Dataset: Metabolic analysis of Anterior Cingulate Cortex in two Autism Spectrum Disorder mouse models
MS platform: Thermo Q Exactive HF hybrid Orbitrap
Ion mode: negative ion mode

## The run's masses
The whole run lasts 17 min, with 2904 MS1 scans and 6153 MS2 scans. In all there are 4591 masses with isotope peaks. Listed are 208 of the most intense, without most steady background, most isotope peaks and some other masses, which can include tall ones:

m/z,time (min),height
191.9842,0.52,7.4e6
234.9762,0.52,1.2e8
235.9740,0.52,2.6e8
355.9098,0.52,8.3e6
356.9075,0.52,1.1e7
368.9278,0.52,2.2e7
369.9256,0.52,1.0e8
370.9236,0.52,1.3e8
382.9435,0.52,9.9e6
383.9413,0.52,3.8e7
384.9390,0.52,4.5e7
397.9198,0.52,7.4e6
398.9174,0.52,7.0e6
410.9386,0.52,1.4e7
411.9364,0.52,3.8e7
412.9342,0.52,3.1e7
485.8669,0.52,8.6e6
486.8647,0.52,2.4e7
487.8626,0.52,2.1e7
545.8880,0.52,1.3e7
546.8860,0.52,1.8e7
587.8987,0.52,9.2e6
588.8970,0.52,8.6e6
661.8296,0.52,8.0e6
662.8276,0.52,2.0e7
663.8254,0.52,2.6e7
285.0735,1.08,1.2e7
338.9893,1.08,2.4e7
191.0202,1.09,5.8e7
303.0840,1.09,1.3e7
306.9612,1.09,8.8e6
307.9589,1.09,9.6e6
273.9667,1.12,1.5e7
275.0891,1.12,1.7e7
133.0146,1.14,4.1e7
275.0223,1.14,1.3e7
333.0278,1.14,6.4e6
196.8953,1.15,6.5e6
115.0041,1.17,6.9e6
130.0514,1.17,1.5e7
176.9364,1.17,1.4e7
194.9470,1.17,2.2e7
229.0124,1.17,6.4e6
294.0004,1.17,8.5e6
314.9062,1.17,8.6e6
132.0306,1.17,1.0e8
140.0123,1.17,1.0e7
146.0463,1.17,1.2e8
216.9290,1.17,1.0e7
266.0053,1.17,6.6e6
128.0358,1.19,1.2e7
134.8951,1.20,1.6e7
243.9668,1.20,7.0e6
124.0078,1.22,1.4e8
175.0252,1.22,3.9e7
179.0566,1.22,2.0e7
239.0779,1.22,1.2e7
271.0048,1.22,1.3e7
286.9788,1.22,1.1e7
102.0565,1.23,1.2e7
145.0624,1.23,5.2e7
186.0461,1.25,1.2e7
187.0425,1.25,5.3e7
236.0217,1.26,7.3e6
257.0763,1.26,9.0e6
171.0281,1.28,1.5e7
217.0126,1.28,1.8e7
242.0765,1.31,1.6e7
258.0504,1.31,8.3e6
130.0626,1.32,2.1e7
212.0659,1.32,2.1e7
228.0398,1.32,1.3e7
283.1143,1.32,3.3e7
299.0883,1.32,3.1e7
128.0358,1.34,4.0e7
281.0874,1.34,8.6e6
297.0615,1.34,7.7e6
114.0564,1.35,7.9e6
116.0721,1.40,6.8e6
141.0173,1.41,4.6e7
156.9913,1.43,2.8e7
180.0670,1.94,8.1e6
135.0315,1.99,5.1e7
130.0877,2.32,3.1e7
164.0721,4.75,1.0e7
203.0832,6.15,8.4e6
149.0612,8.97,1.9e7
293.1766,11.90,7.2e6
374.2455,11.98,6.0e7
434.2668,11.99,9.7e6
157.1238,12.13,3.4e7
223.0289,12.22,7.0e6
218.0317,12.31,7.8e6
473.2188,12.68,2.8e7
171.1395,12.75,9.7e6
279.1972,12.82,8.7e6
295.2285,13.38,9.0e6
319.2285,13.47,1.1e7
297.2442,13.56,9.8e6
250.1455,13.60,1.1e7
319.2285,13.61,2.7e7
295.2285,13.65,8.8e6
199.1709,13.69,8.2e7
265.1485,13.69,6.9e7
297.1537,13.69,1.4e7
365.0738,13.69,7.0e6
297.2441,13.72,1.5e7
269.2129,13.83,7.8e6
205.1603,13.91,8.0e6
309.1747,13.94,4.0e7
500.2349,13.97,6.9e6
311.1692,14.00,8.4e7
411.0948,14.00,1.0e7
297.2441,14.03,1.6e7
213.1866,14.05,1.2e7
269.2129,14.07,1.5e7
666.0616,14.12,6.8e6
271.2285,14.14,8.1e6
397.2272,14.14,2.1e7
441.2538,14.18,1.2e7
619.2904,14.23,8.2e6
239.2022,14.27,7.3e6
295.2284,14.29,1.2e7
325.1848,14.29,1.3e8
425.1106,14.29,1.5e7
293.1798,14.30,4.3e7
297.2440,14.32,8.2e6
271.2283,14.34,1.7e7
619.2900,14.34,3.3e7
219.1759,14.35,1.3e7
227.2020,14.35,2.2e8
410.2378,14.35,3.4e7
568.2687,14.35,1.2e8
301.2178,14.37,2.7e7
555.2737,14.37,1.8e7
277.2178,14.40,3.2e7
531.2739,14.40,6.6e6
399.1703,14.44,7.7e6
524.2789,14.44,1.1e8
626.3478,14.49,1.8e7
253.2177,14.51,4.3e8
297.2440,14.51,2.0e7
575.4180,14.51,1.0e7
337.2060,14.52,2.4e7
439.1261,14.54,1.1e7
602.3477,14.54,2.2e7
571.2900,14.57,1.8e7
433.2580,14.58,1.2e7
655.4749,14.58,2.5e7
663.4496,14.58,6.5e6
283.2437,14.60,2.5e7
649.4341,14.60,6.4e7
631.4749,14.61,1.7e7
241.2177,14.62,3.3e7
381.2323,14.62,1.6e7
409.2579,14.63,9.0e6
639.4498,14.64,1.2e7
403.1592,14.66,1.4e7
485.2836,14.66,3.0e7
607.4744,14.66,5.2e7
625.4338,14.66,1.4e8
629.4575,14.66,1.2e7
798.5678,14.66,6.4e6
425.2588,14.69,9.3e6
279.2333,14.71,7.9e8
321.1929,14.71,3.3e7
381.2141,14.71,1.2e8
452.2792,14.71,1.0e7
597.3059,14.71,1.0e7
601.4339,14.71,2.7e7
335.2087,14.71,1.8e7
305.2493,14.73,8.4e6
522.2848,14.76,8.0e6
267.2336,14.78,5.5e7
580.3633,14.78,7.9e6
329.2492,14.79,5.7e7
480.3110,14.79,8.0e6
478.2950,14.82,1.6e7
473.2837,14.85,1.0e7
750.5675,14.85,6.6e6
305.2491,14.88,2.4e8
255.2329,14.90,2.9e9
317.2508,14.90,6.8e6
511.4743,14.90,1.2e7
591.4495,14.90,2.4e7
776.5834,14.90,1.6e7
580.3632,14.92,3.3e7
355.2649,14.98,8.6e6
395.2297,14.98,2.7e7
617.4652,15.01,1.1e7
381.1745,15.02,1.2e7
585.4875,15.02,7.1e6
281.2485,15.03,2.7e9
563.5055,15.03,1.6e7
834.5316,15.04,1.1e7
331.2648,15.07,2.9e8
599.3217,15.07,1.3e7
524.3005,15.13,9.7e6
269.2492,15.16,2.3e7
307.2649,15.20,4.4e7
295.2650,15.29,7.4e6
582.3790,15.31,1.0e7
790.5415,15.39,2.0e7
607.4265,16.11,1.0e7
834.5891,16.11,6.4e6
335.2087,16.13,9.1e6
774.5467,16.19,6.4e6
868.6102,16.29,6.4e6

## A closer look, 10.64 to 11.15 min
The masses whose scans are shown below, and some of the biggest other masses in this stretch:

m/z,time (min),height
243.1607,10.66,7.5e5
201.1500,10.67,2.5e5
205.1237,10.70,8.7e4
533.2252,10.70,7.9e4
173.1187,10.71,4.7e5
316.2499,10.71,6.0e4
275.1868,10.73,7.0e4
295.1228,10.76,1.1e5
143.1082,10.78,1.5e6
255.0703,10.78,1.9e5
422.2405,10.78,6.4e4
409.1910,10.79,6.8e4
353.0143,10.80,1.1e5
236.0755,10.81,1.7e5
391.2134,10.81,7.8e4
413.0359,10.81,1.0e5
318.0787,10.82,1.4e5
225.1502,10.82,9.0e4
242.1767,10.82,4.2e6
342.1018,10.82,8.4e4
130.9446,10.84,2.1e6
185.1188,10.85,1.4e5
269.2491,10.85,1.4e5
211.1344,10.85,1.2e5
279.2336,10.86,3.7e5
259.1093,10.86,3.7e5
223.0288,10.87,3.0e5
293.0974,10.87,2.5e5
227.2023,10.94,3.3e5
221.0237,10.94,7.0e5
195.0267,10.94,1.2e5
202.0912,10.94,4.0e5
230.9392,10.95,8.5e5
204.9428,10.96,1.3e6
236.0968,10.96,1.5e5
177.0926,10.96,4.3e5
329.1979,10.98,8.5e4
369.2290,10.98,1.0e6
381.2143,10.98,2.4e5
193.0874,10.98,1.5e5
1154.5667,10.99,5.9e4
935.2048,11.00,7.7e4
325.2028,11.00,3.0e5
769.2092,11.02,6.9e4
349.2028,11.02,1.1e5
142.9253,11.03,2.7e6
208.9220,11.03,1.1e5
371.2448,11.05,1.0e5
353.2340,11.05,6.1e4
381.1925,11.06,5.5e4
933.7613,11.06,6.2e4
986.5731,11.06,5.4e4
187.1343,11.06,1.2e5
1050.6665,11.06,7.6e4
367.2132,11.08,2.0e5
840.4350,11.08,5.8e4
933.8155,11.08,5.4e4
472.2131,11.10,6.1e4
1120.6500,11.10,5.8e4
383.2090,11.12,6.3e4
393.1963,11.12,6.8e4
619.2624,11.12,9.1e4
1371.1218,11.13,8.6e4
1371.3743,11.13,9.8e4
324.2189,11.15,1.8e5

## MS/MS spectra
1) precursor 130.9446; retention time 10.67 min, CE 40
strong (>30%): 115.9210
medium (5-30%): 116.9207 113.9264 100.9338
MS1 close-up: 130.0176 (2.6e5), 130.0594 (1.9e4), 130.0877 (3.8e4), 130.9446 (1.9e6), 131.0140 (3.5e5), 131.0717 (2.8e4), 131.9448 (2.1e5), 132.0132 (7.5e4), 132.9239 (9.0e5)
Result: Likely inorganic or metal-containing ion.

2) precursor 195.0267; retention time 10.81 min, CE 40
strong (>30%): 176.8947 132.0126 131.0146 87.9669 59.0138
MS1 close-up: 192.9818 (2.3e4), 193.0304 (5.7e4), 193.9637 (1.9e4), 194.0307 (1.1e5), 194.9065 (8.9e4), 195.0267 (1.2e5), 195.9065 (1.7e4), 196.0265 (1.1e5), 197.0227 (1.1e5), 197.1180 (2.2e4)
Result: Likely inorganic or metal-containing ion. A better scan would help confirm this.

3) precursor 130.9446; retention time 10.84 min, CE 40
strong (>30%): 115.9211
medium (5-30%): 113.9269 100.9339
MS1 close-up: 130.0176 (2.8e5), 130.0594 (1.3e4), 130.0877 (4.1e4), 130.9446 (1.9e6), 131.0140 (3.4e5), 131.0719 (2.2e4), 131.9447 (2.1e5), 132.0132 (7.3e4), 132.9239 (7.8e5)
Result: Likely inorganic or metal-containing ion.

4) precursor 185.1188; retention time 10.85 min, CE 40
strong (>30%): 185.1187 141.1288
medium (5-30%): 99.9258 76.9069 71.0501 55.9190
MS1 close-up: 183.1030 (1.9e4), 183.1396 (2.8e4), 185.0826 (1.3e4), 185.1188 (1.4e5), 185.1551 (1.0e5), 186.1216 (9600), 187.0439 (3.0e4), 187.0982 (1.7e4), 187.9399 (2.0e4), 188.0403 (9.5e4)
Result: C10H17O3-; most likely C10H18O3 as [M-H]-. No structure assigned.
Structure candidates for C10H18O3 [M-H]-, most likely first:
  24% 3-oxodecanoic acid, CCCCCCCC(=O)CC(=O)O
  6% 2,6-dimethyl-3-oxooctanoic acid, CCC(C)CCC(=O)C(C)C(=O)O
  5% 4-Oxodecanoic acid, CCCCCCC(=O)CCC(=O)O
  65% other
Annotated peaks:
  71.0501: C4H7O- loss of C6H10O2
  141.1288: C9H17O- loss of CO2
  185.1187: C10H17O3- (precursor)

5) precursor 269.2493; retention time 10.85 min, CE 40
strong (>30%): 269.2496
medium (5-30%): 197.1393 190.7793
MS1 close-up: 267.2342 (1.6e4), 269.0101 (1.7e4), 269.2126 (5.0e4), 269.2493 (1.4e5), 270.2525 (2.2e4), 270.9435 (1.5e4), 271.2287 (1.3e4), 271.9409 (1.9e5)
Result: Ion formula probably C17H33O2-. A better scan would help confirm this.

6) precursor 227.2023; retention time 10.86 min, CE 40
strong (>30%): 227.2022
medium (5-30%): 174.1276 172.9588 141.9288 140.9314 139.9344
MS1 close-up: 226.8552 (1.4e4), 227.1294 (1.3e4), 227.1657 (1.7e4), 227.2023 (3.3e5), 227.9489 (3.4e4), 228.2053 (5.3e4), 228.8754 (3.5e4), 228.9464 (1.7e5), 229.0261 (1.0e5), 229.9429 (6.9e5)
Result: Composition C14H27O2-; not identified further.

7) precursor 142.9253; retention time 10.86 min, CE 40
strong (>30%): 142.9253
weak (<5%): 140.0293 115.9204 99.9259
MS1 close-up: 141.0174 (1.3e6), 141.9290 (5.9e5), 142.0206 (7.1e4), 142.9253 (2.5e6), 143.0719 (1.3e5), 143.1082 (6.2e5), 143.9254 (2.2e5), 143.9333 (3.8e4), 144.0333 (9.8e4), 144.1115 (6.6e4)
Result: Ion formula probably C3BrN2-. A better scan would help confirm this.

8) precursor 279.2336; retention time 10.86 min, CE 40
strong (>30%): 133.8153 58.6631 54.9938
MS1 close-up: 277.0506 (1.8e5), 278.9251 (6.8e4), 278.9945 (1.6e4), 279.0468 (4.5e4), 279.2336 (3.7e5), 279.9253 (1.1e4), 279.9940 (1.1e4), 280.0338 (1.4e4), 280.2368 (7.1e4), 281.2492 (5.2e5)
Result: Composition C18H31O2-; not identified further. A better scan would help confirm this. Some main peaks are unassigned, so the spectrum may be mixed.

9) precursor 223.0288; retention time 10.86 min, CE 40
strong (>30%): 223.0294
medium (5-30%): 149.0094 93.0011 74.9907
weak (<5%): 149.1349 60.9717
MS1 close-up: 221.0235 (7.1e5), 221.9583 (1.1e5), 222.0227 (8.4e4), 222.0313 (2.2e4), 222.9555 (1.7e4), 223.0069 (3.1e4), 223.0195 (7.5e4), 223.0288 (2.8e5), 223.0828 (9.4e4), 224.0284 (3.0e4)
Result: Ion formula probably C7H11O6S-.
Annotated peaks:
  74.9907: C2H3OS- loss of C5H8O5
  93.0011: C2H5O2S- loss of C5H6O4
  149.0094: C4H5O6- loss of C3H6S
  223.0294: C7H11O6S- (precursor)

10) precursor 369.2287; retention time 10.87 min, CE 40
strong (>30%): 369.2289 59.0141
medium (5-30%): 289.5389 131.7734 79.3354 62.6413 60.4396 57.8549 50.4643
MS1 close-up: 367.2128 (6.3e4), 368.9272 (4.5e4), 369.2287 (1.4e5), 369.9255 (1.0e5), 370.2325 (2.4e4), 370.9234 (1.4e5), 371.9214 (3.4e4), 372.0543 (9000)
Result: Composition C20H33O6-; not identified further. A better scan would help confirm this. The spectrum may be mixed.

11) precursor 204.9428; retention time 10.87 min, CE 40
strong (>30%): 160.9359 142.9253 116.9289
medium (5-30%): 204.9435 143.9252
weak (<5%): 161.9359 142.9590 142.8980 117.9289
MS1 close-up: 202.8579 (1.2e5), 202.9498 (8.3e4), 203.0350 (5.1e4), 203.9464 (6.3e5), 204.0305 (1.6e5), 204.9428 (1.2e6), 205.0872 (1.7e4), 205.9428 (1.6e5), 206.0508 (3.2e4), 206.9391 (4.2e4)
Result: Likely inorganic or metal-containing ion.

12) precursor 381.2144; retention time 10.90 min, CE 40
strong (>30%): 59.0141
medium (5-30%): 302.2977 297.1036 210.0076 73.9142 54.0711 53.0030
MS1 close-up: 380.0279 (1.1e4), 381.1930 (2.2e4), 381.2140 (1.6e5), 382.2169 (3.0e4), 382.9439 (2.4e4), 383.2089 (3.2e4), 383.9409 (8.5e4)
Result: Ion formula probably C17H33O9-. A better scan would help confirm this.
Annotated peaks:
  53.0030: C3HO-
  59.0141: C2H3O2-

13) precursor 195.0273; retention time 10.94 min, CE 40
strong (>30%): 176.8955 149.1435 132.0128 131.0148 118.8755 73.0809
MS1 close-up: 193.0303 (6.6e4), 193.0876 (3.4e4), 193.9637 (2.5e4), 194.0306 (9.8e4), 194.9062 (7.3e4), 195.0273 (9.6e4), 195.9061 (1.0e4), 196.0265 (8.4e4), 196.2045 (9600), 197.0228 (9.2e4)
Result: Likely inorganic or metal-containing ion. A better scan would help confirm this.

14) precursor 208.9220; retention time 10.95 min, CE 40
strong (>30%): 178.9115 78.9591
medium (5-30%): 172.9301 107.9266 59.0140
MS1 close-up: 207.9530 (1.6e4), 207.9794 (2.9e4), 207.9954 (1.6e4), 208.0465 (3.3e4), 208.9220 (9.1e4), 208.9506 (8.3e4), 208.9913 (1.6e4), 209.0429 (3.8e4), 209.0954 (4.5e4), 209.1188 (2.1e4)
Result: Losses from the precursor: CH2O to 178.9115. No formula scored well. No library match. The spectrum may be mixed.

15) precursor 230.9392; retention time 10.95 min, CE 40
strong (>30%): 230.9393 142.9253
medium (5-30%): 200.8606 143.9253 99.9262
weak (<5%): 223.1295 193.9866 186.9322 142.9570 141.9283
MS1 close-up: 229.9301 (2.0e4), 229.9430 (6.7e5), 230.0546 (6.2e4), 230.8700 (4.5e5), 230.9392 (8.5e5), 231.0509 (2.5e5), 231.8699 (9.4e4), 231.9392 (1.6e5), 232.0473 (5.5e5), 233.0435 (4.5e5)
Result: Likely inorganic or metal-containing ion.

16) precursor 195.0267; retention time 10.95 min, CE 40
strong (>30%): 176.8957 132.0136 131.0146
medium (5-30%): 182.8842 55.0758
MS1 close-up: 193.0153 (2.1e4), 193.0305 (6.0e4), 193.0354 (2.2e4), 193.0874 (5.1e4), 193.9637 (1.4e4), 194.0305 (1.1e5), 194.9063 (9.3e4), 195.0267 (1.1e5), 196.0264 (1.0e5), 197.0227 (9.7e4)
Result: Likely inorganic or metal-containing ion. A better scan would help confirm this.

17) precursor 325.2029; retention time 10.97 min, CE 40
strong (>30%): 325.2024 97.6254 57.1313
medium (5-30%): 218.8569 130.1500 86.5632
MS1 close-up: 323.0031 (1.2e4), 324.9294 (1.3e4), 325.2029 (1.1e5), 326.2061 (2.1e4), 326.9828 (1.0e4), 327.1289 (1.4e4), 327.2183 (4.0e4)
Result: Ion formula probably C18H29O5-. A better scan would help confirm this. Some main peaks are unassigned, so the spectrum may be mixed.

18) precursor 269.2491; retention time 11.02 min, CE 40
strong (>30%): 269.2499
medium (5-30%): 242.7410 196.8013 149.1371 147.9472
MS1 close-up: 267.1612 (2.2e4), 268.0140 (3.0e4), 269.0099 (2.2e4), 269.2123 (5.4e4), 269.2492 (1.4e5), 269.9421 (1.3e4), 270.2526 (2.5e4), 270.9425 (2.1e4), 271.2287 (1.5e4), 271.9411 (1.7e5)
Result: Ion formula probably C17H33O2-.

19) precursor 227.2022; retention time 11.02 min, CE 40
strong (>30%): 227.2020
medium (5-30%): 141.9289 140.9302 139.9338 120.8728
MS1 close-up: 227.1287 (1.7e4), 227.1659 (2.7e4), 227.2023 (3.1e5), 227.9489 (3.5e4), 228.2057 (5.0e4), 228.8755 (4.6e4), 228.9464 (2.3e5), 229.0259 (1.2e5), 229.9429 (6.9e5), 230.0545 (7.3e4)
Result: Composition C14H27O2-; not identified further.

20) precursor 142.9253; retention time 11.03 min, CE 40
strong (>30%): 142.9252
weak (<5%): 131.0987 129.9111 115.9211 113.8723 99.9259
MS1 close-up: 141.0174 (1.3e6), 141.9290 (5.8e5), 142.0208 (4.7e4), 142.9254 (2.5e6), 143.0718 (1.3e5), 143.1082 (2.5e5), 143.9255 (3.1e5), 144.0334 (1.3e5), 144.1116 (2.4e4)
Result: Ion formula probably C3BrN2-. A better scan would help confirm this.

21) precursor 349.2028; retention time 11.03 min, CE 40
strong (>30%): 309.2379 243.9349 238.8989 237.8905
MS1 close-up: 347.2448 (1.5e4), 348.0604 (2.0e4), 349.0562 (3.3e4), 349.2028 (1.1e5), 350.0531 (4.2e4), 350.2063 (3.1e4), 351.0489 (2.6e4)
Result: Ion formula probably C20H29O5-. Some main peaks are unassigned, so the spectrum may be mixed.

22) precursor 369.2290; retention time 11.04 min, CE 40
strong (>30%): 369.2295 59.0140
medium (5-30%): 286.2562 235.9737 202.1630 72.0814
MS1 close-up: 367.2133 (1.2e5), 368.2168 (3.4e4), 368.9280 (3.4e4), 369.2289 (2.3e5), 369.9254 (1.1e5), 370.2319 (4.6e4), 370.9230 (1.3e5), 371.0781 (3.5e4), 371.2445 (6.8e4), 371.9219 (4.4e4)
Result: Ion formula probably C20H33O6-.

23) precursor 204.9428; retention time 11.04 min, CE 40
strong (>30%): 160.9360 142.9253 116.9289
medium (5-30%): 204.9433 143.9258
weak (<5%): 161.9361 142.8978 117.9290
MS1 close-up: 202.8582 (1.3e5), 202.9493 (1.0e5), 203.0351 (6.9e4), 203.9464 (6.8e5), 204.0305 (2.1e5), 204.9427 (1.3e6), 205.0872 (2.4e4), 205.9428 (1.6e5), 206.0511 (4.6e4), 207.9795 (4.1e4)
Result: Likely inorganic or metal-containing ion.

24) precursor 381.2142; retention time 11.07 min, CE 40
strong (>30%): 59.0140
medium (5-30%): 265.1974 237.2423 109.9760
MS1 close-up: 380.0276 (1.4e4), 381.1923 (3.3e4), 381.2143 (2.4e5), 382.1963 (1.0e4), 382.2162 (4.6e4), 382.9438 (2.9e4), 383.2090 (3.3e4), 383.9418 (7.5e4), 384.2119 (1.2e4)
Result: Ion formula probably C17H33O9-. A better scan would help confirm this.
Annotated peaks:
  59.0140: C2H3O2-

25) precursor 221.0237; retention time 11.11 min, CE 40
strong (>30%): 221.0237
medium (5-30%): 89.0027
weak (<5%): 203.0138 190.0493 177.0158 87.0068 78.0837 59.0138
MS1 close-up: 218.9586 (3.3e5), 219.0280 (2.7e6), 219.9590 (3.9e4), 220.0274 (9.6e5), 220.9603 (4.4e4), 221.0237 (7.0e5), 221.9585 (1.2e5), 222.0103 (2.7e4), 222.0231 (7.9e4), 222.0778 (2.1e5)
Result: Losses from the precursor: H2O to 203.0138. No formula scored well. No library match.

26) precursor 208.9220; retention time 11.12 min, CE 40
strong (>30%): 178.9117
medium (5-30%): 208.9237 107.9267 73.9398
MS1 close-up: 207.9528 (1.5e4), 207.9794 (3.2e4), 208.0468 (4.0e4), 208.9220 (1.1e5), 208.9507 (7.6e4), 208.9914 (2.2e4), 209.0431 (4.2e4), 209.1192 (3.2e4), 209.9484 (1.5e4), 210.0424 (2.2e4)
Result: Likely inorganic or metal-containing ion. A better scan would help confirm this. The spectrum may be mixed.

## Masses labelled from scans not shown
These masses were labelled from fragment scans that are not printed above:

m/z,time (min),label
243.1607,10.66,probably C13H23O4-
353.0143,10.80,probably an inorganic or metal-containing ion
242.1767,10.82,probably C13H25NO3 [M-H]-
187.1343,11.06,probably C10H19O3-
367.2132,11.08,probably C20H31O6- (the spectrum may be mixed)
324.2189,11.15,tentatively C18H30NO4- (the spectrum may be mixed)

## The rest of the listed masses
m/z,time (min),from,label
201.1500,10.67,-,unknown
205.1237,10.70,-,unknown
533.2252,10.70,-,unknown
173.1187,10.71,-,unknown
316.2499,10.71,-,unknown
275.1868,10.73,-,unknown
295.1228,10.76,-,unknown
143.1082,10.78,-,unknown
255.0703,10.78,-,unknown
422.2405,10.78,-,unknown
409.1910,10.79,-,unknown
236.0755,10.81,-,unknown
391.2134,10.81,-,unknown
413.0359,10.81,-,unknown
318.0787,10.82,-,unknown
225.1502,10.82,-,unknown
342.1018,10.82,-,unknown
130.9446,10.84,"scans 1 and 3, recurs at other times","probably an inorganic or metal-containing ion (perhaps background, or a peak's tail)"
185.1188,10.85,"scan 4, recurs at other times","probably C10H18O3 [M-H]- (perhaps background, or a peak's tail)"
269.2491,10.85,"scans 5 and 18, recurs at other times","tentatively C17H33O2- (perhaps background, or a peak's tail)"
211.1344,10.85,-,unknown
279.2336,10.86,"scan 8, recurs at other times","probably C18H31O2- (the spectrum may be mixed) (perhaps background, or a peak's tail)"
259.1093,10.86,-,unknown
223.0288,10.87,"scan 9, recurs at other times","tentatively C7H11O6S- (perhaps background, or a peak's tail)"
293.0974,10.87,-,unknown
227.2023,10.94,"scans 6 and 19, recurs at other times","probably C14H27O2- (perhaps background, or a peak's tail)"
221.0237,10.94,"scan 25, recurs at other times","unknown (perhaps background, or a peak's tail)"
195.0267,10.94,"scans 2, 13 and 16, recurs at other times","probably an inorganic or metal-containing ion (perhaps background, or a peak's tail)"
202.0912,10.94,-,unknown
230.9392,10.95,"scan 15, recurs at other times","probably an inorganic or metal-containing ion (perhaps background, or a peak's tail)"
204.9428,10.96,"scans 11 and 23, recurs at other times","probably an inorganic or metal-containing ion (perhaps background, or a peak's tail)"
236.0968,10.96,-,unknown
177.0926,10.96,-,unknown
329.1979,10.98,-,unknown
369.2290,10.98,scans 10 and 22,probably C20H33O6- (the spectrum may be mixed)
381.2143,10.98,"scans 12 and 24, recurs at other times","tentatively C17H33O9- (perhaps background, or a peak's tail)"
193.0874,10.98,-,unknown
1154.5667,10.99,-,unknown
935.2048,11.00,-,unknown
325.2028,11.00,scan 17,tentatively C18H29O5- (the spectrum may be mixed)
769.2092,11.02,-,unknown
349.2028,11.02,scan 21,tentatively C20H29O5- (the spectrum may be mixed)
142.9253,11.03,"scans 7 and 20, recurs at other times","tentatively C3BrN2- (perhaps background, or a peak's tail)"
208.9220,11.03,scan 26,probably an inorganic or metal-containing ion
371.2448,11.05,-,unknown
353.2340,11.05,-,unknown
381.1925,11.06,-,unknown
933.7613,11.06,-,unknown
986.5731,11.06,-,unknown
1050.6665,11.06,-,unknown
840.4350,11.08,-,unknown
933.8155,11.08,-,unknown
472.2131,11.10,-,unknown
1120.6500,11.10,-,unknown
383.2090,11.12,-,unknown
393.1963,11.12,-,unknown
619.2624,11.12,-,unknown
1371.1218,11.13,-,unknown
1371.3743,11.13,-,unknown